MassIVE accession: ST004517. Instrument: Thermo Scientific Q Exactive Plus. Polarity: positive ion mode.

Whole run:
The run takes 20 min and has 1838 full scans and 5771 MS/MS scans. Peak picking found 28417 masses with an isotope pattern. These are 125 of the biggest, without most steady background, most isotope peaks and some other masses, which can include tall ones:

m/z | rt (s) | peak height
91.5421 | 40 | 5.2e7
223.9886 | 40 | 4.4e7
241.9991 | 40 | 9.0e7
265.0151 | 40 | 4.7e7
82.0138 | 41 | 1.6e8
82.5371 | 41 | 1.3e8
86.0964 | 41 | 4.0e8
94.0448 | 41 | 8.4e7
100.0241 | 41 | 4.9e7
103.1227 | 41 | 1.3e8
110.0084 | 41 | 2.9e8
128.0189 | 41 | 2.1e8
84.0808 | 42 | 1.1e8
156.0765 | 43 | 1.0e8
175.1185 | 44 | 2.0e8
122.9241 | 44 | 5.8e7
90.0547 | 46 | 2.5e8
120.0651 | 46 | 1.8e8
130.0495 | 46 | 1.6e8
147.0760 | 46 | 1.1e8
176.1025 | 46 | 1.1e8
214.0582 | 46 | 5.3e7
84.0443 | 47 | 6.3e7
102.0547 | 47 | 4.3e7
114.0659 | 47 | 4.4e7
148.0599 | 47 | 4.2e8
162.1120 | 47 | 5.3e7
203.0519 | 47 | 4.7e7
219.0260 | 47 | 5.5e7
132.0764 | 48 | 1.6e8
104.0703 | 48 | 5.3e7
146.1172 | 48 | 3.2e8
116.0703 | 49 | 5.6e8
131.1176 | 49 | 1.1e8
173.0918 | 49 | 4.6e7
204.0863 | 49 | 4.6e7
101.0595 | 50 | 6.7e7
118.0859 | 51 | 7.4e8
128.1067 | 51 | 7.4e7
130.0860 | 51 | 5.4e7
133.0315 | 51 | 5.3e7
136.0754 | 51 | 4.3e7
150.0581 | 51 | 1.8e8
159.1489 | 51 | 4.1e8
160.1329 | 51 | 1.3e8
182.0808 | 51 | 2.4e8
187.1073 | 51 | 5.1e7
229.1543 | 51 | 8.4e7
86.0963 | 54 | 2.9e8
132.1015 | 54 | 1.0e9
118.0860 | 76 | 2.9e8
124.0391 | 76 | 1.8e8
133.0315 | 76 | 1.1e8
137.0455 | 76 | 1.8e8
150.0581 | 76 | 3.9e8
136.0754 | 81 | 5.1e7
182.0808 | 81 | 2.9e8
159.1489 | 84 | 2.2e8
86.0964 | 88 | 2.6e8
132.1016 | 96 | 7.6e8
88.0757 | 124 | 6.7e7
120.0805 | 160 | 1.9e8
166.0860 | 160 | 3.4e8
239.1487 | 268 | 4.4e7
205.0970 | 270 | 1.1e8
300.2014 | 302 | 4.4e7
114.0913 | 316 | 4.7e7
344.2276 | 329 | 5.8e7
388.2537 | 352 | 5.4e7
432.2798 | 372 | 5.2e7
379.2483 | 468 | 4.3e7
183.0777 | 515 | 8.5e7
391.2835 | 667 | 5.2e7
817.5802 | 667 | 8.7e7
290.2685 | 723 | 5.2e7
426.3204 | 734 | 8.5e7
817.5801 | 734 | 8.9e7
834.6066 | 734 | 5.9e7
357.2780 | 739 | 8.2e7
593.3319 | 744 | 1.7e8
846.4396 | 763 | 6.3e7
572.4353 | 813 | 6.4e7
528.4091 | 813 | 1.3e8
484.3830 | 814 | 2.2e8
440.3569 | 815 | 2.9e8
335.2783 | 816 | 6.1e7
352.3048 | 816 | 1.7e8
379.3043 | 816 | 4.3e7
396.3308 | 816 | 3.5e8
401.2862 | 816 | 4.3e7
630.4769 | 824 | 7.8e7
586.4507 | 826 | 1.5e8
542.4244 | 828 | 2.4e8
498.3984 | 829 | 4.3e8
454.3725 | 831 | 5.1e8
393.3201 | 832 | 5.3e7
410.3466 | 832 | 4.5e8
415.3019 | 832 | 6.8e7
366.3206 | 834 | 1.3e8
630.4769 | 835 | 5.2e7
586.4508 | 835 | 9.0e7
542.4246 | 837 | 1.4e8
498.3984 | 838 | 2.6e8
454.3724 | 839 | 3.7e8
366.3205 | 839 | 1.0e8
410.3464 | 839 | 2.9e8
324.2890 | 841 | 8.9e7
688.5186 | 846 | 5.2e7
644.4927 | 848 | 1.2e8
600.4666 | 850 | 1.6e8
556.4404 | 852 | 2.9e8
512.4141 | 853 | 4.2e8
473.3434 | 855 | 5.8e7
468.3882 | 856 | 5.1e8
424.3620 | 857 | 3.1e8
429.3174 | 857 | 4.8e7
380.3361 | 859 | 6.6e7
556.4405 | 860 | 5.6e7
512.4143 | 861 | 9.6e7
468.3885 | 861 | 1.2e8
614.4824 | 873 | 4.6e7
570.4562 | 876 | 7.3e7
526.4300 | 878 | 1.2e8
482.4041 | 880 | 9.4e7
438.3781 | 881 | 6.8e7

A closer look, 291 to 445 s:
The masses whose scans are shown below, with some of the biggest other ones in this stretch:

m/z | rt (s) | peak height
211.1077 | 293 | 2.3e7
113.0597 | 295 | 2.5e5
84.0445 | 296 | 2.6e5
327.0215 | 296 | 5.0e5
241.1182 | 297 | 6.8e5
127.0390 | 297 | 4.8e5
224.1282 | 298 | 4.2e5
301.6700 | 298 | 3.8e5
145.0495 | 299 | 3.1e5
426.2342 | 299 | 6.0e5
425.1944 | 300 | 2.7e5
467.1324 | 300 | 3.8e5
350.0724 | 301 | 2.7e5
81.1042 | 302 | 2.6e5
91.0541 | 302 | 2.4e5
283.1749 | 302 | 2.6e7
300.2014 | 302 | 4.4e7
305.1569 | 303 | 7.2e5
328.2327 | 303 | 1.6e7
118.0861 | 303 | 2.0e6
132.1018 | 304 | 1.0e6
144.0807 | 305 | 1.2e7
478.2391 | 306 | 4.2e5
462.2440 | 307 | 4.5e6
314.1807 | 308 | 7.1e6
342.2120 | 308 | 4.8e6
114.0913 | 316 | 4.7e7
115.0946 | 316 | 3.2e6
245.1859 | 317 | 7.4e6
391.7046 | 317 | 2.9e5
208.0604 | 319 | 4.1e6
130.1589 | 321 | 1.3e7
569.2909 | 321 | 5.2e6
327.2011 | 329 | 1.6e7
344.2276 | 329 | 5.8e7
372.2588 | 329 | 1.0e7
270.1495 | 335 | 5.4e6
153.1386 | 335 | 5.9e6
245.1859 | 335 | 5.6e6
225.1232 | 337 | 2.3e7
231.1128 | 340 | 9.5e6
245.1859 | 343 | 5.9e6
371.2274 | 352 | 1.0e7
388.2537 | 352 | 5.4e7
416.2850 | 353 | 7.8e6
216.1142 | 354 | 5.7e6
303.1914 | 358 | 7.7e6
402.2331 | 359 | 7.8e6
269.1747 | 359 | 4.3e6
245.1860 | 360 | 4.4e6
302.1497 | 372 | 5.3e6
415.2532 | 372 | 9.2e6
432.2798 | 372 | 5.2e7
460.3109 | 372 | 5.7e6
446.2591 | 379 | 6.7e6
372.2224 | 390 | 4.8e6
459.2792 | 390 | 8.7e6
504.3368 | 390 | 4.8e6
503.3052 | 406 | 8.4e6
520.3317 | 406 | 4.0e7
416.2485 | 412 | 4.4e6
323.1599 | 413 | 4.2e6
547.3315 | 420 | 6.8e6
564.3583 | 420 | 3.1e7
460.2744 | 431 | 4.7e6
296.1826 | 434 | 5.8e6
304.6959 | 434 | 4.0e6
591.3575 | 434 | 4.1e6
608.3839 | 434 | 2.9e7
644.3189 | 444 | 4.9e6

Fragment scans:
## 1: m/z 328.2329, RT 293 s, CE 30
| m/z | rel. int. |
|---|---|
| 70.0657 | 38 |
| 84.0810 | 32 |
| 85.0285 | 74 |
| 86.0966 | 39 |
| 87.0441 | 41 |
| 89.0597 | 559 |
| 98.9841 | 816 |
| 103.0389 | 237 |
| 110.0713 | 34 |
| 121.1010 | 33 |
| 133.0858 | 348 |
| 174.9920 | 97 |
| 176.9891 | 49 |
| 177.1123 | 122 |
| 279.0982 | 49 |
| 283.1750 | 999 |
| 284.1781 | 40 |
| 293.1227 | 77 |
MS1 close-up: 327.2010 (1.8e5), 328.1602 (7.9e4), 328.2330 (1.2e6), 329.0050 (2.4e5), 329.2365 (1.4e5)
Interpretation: Tentative composition C14H34NO7+.
Fragment ions:
m/z 85.0285 C4H5O2+
m/z 87.0441 C4H7O2+
m/z 89.0597 C4H9O2+
m/z 103.0389 C4H7O3+
m/z 133.0858 C6H13O3+
m/z 177.1123 C8H17O4+
m/z 283.1750 C12H27O7+
Possible structures for C14H30O7 [M+NH4]+ (probability):
CCOCCOCCOCCOCCOCCOCCO (0.51)
not listed (0.49)

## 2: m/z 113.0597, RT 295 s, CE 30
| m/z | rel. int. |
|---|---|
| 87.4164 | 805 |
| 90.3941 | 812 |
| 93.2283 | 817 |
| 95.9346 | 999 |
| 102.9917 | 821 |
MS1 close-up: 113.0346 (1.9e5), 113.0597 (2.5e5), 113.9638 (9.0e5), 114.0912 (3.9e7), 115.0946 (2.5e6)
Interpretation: Tentative composition C6H9O2+. May be an in-source fragment. Much of the strong signal is not assigned to this ion. The spectrum may be mixed.

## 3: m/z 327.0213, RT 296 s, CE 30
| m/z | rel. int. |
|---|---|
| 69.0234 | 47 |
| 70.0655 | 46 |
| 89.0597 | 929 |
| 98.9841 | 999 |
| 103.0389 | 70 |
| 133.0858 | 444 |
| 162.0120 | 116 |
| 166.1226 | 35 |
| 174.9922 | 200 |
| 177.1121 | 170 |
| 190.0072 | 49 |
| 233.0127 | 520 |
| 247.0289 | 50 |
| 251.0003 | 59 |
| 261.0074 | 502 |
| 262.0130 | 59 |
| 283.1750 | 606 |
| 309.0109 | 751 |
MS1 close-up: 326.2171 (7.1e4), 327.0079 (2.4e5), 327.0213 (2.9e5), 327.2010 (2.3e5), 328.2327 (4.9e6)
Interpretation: Tentative composition C11H11N4O4S2+. This scan alone may not settle the call. The spectrum may be mixed.

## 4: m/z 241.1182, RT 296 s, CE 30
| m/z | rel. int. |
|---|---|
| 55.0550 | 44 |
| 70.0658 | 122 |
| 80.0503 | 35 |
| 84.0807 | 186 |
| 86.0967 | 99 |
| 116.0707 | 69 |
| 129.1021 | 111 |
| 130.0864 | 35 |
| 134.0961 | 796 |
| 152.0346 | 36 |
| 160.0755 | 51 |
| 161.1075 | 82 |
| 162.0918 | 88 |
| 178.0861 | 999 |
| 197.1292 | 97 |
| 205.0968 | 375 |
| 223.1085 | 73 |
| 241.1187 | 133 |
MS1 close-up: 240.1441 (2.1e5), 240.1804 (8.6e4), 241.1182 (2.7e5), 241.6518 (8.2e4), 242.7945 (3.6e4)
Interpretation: Tentative composition C11H17N2O4+. This scan alone may not settle the call.
Fragment ions:
m/z 55.0550 C4H7+
m/z 70.0658 C4H8N+
m/z 84.0807 C5H10N+
m/z 86.0967 C5H12N+
m/z 116.0707 C5H10NO2+
m/z 129.1021 C6H13N2O+
m/z 134.0961 C9H12N+
m/z 160.0755 C10H10NO+
m/z 161.1075 C10H13N2+
m/z 162.0918 C10H12NO+
m/z 178.0861 C10H12NO2+
m/z 197.1292 C10H17N2O2+
m/z 205.0968 C11H13N2O2+
m/z 241.1187 C11H17N2O4+ precursor

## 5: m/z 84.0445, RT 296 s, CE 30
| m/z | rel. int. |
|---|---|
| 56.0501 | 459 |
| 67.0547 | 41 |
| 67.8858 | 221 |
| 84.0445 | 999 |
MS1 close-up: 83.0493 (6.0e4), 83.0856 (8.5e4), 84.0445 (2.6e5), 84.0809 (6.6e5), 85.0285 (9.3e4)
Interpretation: Ion C4H6NO+, likely [M+H]+ of C4H5NO; structure open. This scan alone may not settle the call. The spectrum may be mixed.
Fragment ions:
m/z 56.0501 C3H6N+
m/z 84.0445 C4H6NO+ precursor

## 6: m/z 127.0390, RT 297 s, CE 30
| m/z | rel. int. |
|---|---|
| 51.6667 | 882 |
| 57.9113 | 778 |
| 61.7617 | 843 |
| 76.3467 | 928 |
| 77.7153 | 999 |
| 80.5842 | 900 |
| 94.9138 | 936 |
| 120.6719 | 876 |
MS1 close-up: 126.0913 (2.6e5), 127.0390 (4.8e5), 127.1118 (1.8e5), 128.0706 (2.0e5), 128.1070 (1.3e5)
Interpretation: Tentative composition C6H7O3+. Another ion of the same compound would help confirm this. Much of the strong signal is not assigned to this ion.

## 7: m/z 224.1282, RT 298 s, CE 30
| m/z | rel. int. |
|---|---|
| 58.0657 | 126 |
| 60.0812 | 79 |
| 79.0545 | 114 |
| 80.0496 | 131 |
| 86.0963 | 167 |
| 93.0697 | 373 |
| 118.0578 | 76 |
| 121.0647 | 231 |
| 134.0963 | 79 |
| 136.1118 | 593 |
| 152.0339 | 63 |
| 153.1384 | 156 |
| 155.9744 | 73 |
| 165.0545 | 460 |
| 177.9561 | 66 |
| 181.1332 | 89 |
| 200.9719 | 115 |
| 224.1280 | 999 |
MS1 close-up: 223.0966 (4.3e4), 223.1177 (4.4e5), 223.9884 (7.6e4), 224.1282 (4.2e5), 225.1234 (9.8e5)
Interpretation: Tentative composition C12H18NO3+.
Fragment ions:
m/z 58.0657 C3H8N+
m/z 60.0812 C3H10N+
m/z 79.0545 C6H7+
m/z 80.0496 C5H6N+
m/z 86.0963 C5H12N+
m/z 93.0697 C7H9+
m/z 121.0647 C8H9O+
m/z 134.0963 C9H12N+
m/z 136.1118 C9H14N+
m/z 152.0339 C7H6NO3+
m/z 165.0545 C9H9O3+
m/z 224.1280 C12H18NO3+ precursor

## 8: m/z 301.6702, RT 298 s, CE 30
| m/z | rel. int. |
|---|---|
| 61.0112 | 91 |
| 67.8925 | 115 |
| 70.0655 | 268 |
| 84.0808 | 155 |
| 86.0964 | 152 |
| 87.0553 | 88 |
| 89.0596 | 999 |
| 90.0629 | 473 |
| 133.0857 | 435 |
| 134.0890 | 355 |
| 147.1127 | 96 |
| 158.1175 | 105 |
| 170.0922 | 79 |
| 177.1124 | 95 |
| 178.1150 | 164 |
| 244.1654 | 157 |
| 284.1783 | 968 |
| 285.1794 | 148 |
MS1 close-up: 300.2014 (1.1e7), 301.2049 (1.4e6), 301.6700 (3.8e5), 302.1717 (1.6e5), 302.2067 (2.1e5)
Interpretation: Fragments with one fitting formula: 89.0596 C4H9O2+, 87.0553 C3H7N2O+, 86.0964 C5H12N+, 84.0808 C5H10N+, 70.0655 C4H8N+. Possible markers: 89.0596 (polyethylene glycol unit), 86.0964 (leucine or isoleucine immonium), 84.0808 (lysine or pipecolate immonium). The spectrum may be mixed.

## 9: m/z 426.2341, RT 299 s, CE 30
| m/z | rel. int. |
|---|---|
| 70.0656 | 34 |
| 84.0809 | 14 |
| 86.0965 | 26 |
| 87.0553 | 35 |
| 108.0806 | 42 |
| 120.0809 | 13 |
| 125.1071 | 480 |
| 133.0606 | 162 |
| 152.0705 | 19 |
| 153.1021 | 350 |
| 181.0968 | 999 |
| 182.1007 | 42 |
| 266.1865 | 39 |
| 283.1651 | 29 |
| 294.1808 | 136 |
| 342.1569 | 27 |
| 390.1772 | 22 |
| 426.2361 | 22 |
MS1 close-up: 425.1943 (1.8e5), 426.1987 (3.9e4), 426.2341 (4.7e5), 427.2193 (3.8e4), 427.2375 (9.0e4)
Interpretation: Ranked ion formulas (unconfirmed): C19H32N5O6+, score 0.33. Fragments with one fitting formula: 153.1021 C8H13N2O+, 125.1071 C7H13N2+.

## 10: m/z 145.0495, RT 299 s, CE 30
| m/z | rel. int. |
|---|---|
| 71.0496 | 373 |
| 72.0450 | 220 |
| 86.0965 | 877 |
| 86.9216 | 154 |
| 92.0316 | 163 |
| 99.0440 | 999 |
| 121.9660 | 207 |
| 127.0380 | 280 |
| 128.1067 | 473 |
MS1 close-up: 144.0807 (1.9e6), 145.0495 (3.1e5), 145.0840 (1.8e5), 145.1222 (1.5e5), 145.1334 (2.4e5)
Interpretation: Losses from the precursor: CH2O2 to 99.0440, C2H2O3 to 71.0496. Fragments with one fitting formula: 99.0440 C5H7O2+, 72.0450 C3H6NO+, 71.0496 C4H7O+. The spectrum may be mixed.

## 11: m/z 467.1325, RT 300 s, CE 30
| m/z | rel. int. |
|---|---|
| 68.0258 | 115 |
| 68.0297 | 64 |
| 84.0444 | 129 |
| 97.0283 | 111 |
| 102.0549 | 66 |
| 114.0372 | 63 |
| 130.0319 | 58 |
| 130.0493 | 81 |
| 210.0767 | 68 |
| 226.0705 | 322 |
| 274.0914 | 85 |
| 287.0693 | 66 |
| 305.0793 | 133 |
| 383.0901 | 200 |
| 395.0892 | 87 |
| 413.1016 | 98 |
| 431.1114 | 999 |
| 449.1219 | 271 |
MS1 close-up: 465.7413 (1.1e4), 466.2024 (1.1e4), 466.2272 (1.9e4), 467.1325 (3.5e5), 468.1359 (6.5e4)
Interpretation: Ranked ion formulas (unconfirmed): C17H27N2O11S+, score 0.89. If right, neutral C17H26N2O11S, [M+H]+. Assuming C17H27N2O11S+: fragments: 449.1219 C17H25N2O10S+, 431.1114 C17H23N2O9S+, 413.1016 C17H21N2O8S+, 395.0892 C17H19N2O7S+, 383.0901 C16H19N2O7S+, 305.0793 C11H17N2O6S+, 287.0693 C11H15N2O5S+, 274.0914 C11H16NO7+, 226.0705 C10H12NO5+, 210.0767 C10H12NO4+, 130.0493 C5H8NO3+, 130.0319 C5H8NOS+, 114.0372 C5H8NS+, 102.0549 C4H8NO2+, 97.0283 C5H5O2+, 84.0444 C4H6NO+. Losses from the precursor: H2O to 449.1219, 2 H2O to 431.1114, C6H10O5 to 305.0793.

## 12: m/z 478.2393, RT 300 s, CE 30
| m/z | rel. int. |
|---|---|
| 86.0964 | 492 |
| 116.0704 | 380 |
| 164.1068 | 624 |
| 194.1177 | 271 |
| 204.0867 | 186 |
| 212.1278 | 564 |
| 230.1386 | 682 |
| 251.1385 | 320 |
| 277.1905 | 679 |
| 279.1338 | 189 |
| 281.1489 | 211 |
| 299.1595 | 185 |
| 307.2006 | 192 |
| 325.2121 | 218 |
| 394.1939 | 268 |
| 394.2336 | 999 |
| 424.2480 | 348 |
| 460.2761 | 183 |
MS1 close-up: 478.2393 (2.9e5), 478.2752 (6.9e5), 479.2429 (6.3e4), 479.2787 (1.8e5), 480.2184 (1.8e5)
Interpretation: Ion C20H36N3O10+, likely [M+H]+ of C20H35N3O10; structure open. This scan alone may not settle the call. The spectrum may be mixed.
Fragment ions:
m/z 86.0964 C5H12N+
m/z 116.0704 C5H10NO2+
m/z 164.1068 C10H14NO+
m/z 194.1177 C11H16NO2+
m/z 204.0867 C8H14NO5+
m/z 212.1278 C11H18NO3+
m/z 230.1386 C11H20NO4+
m/z 251.1385 C13H19N2O3+
m/z 277.1905 C16H25N2O2+
m/z 281.1489 C14H21N2O4+
m/z 299.1595 C14H23N2O5+
m/z 307.2006 C17H27N2O3+
m/z 325.2121 C17H29N2O4+

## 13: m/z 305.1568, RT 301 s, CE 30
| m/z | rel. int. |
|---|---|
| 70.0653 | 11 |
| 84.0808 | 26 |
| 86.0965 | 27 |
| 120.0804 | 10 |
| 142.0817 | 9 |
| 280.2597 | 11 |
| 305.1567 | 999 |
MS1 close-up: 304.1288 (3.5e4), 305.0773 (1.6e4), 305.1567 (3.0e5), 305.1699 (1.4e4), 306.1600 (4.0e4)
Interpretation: Tentatively fenoterol, CC(Cc1ccc(O)cc1)NCC(O)c1cc(O)cc(O)c1 (C17H21NO4, [M+H]+). What was isolated is the M+1 isotope of that ion.

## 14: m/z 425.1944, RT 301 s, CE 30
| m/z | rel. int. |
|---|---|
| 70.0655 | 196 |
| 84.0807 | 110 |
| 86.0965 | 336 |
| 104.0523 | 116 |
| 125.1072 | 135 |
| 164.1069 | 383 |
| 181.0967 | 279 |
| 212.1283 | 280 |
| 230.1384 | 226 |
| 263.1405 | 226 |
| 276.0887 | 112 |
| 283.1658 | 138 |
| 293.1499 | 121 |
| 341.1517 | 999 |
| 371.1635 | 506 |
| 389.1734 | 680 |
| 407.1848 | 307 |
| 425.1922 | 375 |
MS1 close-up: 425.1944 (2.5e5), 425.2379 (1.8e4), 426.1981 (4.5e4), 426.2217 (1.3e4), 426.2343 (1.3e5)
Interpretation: Tentative composition C17H33N2O8S+.
Fragment ions:
m/z 70.0655 C4H8N+
m/z 84.0807 C5H10N+
m/z 86.0965 C5H12N+
m/z 104.0523 C4H10NS+
m/z 125.1072 C7H13N2+
m/z 164.1069 C10H14NO+
m/z 181.0967 C9H13N2O2+
m/z 212.1283 C11H18NO3+
m/z 230.1384 C11H20NO4+
m/z 276.0887 C11H18NO5S+
m/z 283.1658 C14H23N2O4+
m/z 293.1499 C15H21N2O4+
m/z 341.1517 C16H25N2O4S+
m/z 371.1635 C17H27N2O5S+
m/z 389.1734 C17H29N2O6S+
m/z 407.1848 C17H31N2O7S+
m/z 425.1922 C17H33N2O8S+ precursor

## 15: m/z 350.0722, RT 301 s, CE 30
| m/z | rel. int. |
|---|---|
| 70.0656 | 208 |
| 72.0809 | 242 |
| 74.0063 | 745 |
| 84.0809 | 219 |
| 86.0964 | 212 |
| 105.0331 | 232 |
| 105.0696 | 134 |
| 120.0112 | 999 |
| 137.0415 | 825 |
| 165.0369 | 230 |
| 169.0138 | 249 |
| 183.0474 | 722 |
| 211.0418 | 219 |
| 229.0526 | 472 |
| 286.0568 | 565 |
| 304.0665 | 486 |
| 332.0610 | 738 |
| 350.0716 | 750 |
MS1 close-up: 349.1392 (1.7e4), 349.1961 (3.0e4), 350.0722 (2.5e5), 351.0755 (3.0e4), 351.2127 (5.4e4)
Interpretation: Ion C13H20NO6S2+, likely [M+H]+ of C13H19NO6S2; structure open.
Fragment ions:
m/z 70.0656 C4H8N+
m/z 72.0809 C4H10N+
m/z 74.0063 C2H4NS+
m/z 84.0809 C5H10N+
m/z 86.0964 C5H12N+
m/z 105.0331 C7H5O+
m/z 105.0696 C8H9+
m/z 120.0112 C3H6NO2S+
m/z 137.0415 C8H9S+
m/z 165.0369 C9H9OS+
m/z 183.0474 C9H11O2S+
m/z 211.0418 C10H11O3S+
m/z 229.0526 C10H13O4S+
m/z 286.0568 C12H16NO3S2+
m/z 304.0665 C12H18NO4S2+
m/z 332.0610 C13H18NO5S2+
m/z 350.0716 C13H20NO6S2+ precursor

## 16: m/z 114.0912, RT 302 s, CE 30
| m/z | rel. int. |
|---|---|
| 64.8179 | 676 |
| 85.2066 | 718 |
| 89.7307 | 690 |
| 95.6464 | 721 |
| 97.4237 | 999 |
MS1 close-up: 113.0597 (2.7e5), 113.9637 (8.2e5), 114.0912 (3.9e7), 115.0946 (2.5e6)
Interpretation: Tentative composition C6H12NO+. This scan alone may not settle the call. Much of the strong signal is not assigned to this ion.

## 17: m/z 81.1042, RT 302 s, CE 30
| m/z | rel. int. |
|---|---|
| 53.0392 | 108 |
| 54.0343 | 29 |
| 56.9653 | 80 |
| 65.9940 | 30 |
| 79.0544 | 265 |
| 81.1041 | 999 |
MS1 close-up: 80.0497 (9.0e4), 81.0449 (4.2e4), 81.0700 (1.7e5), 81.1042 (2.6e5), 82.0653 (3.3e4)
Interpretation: Unassigned. The spectrum may be mixed.

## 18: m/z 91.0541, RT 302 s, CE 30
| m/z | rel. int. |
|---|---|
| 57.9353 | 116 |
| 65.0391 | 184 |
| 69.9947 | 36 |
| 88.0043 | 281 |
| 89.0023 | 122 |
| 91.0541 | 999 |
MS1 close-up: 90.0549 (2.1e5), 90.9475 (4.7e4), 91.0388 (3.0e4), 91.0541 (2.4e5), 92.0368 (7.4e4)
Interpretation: Tentative composition C7H7+. This scan alone may not settle the call.

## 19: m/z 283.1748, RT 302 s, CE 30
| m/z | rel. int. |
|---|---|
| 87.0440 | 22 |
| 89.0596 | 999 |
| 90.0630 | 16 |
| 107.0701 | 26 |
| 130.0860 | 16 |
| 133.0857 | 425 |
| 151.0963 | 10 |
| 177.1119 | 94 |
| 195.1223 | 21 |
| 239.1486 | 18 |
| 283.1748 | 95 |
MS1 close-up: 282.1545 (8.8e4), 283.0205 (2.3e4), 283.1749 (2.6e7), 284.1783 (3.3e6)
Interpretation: Appears at about the same time as scan 1, whose fragments include this mass, so it may be a piece broken off in the ion source. Going by this scan only: Putatively Hexaethylene glycol (C12H26O7, [M+H]+): OCCOCCOCCOCCOCCOCCO Stereochemistry is not determined.
Fragment ions:
m/z 87.0440 C4H7O2+
m/z 89.0596 C4H9O2+ (*CCOCCO)
m/z 133.0857 C6H13O3+ (*CCOCCOCCO)
m/z 151.0963 C6H15O4+ (*OCCOCCOCCO)
m/z 177.1119 C8H17O4+ (*CCOCCOCCOCCO)
m/z 195.1223 C8H19O5+ (*OCCOCCOCCOCCO)
m/z 239.1486 C10H23O6+
m/z 283.1748 C12H27O7+ precursor

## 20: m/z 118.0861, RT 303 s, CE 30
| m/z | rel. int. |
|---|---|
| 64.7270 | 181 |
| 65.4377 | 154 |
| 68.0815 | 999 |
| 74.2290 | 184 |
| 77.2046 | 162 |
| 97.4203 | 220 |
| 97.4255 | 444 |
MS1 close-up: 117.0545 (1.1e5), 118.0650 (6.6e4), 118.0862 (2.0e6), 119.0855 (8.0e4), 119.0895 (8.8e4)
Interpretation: Tentative composition C5H12NO2+. This scan alone may not settle the call. Much of the strong signal is not assigned to this ion.

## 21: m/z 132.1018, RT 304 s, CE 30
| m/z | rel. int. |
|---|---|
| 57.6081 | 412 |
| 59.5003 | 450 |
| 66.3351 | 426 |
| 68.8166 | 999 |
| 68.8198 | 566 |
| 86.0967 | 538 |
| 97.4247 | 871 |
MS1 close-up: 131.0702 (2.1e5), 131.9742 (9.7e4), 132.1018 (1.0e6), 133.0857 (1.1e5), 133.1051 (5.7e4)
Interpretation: The ion is C6H14NO2+. This scan alone may not settle the call. Much of the strong signal is not assigned to this ion.

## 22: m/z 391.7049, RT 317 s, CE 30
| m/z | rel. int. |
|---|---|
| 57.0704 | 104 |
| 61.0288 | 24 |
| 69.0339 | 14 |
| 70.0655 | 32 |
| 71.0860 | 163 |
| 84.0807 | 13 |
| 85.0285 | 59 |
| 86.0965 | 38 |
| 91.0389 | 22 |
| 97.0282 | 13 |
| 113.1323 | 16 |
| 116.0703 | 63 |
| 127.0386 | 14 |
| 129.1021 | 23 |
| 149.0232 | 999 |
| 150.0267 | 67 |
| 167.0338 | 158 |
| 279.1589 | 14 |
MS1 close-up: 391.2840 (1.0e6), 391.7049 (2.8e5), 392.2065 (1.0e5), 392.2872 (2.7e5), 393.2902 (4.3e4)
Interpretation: Fragments with one fitting formula: 116.0703 C5H10NO2+, 85.0285 C4H5O2+, 71.0860 C5H11+, 57.0704 C4H9+. The spectrum may be mixed.

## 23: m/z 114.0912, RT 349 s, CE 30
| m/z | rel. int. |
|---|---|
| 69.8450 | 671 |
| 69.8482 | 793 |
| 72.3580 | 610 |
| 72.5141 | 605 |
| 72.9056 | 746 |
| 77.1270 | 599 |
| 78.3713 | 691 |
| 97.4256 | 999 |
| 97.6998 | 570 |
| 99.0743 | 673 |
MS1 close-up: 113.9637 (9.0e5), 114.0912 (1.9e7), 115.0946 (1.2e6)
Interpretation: Tentative composition C6H12NO+. This scan alone may not settle the call. Much of the strong signal is not assigned to this ion.

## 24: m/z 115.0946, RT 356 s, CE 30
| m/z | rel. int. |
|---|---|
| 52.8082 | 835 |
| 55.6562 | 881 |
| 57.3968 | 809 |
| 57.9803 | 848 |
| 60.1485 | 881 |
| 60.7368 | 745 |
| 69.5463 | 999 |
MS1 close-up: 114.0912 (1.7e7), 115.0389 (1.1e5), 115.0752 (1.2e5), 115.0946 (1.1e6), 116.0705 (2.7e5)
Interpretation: Tentative composition C6H12NO+. What was isolated is the M+1 isotope of that ion.

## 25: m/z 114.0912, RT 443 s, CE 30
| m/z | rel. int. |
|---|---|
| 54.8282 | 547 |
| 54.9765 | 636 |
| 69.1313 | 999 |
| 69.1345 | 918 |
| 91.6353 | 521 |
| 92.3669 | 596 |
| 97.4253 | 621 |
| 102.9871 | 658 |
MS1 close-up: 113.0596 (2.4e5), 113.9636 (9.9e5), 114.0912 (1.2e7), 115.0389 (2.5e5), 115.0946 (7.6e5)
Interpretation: Tentative composition C6H12NO+. This scan alone may not settle the call. Much of the strong signal is not assigned to this ion.

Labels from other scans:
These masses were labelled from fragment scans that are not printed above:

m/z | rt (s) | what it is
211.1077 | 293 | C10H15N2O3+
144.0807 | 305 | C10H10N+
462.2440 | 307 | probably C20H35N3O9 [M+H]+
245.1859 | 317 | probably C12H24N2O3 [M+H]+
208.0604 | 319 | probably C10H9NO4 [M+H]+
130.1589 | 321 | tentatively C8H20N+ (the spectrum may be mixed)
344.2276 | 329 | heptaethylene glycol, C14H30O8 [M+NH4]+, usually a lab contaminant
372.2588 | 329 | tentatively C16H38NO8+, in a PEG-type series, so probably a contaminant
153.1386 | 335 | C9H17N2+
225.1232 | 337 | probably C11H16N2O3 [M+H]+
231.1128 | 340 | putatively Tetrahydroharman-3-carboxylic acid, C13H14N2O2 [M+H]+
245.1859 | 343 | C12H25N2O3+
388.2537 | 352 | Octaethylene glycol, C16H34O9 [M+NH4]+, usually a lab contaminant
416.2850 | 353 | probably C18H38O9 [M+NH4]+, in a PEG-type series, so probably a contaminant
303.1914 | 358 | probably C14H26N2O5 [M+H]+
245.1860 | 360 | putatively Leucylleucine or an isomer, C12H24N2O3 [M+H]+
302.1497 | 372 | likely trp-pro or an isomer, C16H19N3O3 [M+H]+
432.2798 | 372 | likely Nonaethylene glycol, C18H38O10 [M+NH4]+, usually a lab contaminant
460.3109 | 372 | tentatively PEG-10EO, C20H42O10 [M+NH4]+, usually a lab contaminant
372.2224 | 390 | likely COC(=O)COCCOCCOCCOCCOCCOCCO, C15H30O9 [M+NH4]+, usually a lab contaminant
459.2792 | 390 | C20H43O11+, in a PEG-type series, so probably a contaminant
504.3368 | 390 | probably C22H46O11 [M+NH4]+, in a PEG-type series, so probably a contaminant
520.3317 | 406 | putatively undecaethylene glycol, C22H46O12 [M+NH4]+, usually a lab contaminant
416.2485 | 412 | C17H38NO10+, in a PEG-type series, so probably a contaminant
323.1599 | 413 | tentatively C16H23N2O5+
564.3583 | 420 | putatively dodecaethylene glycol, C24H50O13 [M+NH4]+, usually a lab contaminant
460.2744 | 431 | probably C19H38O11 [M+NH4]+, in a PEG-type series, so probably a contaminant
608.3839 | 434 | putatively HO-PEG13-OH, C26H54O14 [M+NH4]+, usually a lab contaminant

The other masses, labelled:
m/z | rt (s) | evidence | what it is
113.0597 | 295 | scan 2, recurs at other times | tentatively C6H9O2+ (the spectrum may be mixed) (perhaps background, or a peak's tail)
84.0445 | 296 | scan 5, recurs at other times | probably C4H5NO [M+H]+ (the spectrum may be mixed) (perhaps background, or a peak's tail)
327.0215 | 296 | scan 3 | tentatively C11H11N4O4S2+ (the spectrum may be mixed)
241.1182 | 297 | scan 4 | tentatively C11H17N2O4+
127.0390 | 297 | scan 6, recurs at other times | tentatively C6H7O3+ (the spectrum may be mixed) (perhaps background, or a peak's tail)
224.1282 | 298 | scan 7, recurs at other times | tentatively C12H18NO3+ (perhaps background, or a peak's tail)
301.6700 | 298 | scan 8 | unassigned
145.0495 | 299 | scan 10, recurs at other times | unassigned (perhaps background, or a peak's tail)
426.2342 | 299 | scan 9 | unassigned
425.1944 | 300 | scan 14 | tentatively C17H33N2O8S+
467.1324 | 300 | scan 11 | unassigned
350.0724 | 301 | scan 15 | probably C13H19NO6S2 [M+H]+
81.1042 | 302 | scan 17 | unassigned
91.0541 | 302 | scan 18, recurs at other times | tentatively C7H7+ (perhaps background, or a peak's tail)
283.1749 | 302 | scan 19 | putatively Hexaethylene glycol, C12H26O7 [M+H]+, usually a lab contaminant
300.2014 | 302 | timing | probably [M+NH4]+ of the molecule that gives 283.1749 (putatively Hexaethylene glycol), usually a lab contaminant
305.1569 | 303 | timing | probably [M+Na]+ of the molecule that gives 283.1749 (putatively Hexaethylene glycol), usually a lab contaminant
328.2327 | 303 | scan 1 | tentatively C14H34NO7+, in a PEG-type series, so probably a contaminant
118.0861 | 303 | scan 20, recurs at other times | tentatively C5H12NO2+ (the spectrum may be mixed) (perhaps background, or a peak's tail)
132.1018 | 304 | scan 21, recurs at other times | probably C6H14NO2+ (the spectrum may be mixed) (perhaps background, or a peak's tail)
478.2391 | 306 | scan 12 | probably C20H35N3O10 [M+H]+ (the spectrum may be mixed)
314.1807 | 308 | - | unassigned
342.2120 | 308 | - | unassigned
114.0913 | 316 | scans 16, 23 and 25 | tentatively C6H12NO+ (the spectrum may be mixed)
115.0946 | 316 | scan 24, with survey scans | probably an isotope peak of 114.0913
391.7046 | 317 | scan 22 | unassigned
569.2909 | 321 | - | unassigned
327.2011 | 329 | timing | probably [M+H]+ of the molecule that gives 344.2276 (heptaethylene glycol), usually a lab contaminant
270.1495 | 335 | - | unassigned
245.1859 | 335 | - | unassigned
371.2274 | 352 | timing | probably [M+H]+ of the molecule that gives 388.2537 (Octaethylene glycol), usually a lab contaminant
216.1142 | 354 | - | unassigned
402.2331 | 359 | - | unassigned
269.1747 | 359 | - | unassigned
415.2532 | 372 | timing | probably [M+H]+ of the molecule that gives 432.2798 (likely Nonaethylene glycol), usually a lab contaminant
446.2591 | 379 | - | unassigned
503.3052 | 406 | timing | probably [M+H]+ of the molecule that gives 520.3317 (putatively undecaethylene glycol), usually a lab contaminant
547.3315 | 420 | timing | probably [M+H]+ of the molecule that gives 564.3583 (putatively dodecaethylene glycol), usually a lab contaminant
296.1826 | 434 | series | likely a PEG-type polymer or detergent, in a series with steps of C2H4O
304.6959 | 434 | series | likely a PEG-type polymer or detergent, in a series with steps of C2H4O
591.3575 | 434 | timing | probably [M+H]+ of the molecule that gives 608.3839 (putatively HO-PEG13-OH), usually a lab contaminant
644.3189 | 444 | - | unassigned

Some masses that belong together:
- At 302 s, 3 masses probably come from one molecule, putatively Hexaethylene glycol (C12H26O7), usually a lab contaminant: 283.1749 [M+H]+, 305.1569 [M+Na]+ and 300.2014 [M+NH4]+.
- At 329 s, 2 masses probably come from one molecule, heptaethylene glycol (C14H30O8), usually a lab contaminant: 344.2276 [M+NH4]+ and 327.2011 [M+H]+.
- At 352 s, 2 masses probably come from one molecule, Octaethylene glycol (C16H34O9), usually a lab contaminant: 388.2537 [M+NH4]+ and 371.2274 [M+H]+.
- At 372 s, 2 masses probably come from one molecule, likely Nonaethylene glycol (C18H38O10), usually a lab contaminant: 432.2798 [M+NH4]+ and 415.2532 [M+H]+.
- At 406 s, 2 masses probably come from one molecule, putatively undecaethylene glycol (C22H46O12), usually a lab contaminant: 520.3317 [M+NH4]+ and 503.3052 [M+H]+.
- At 420 s, 2 masses probably come from one molecule, putatively dodecaethylene glycol (C24H50O13), usually a lab contaminant: 564.3583 [M+NH4]+ and 547.3315 [M+H]+.
- At 434 s, 2 masses probably come from one molecule, putatively HO-PEG13-OH (C26H54O14), usually a lab contaminant: 608.3839 [M+NH4]+ and 591.3575 [M+H]+.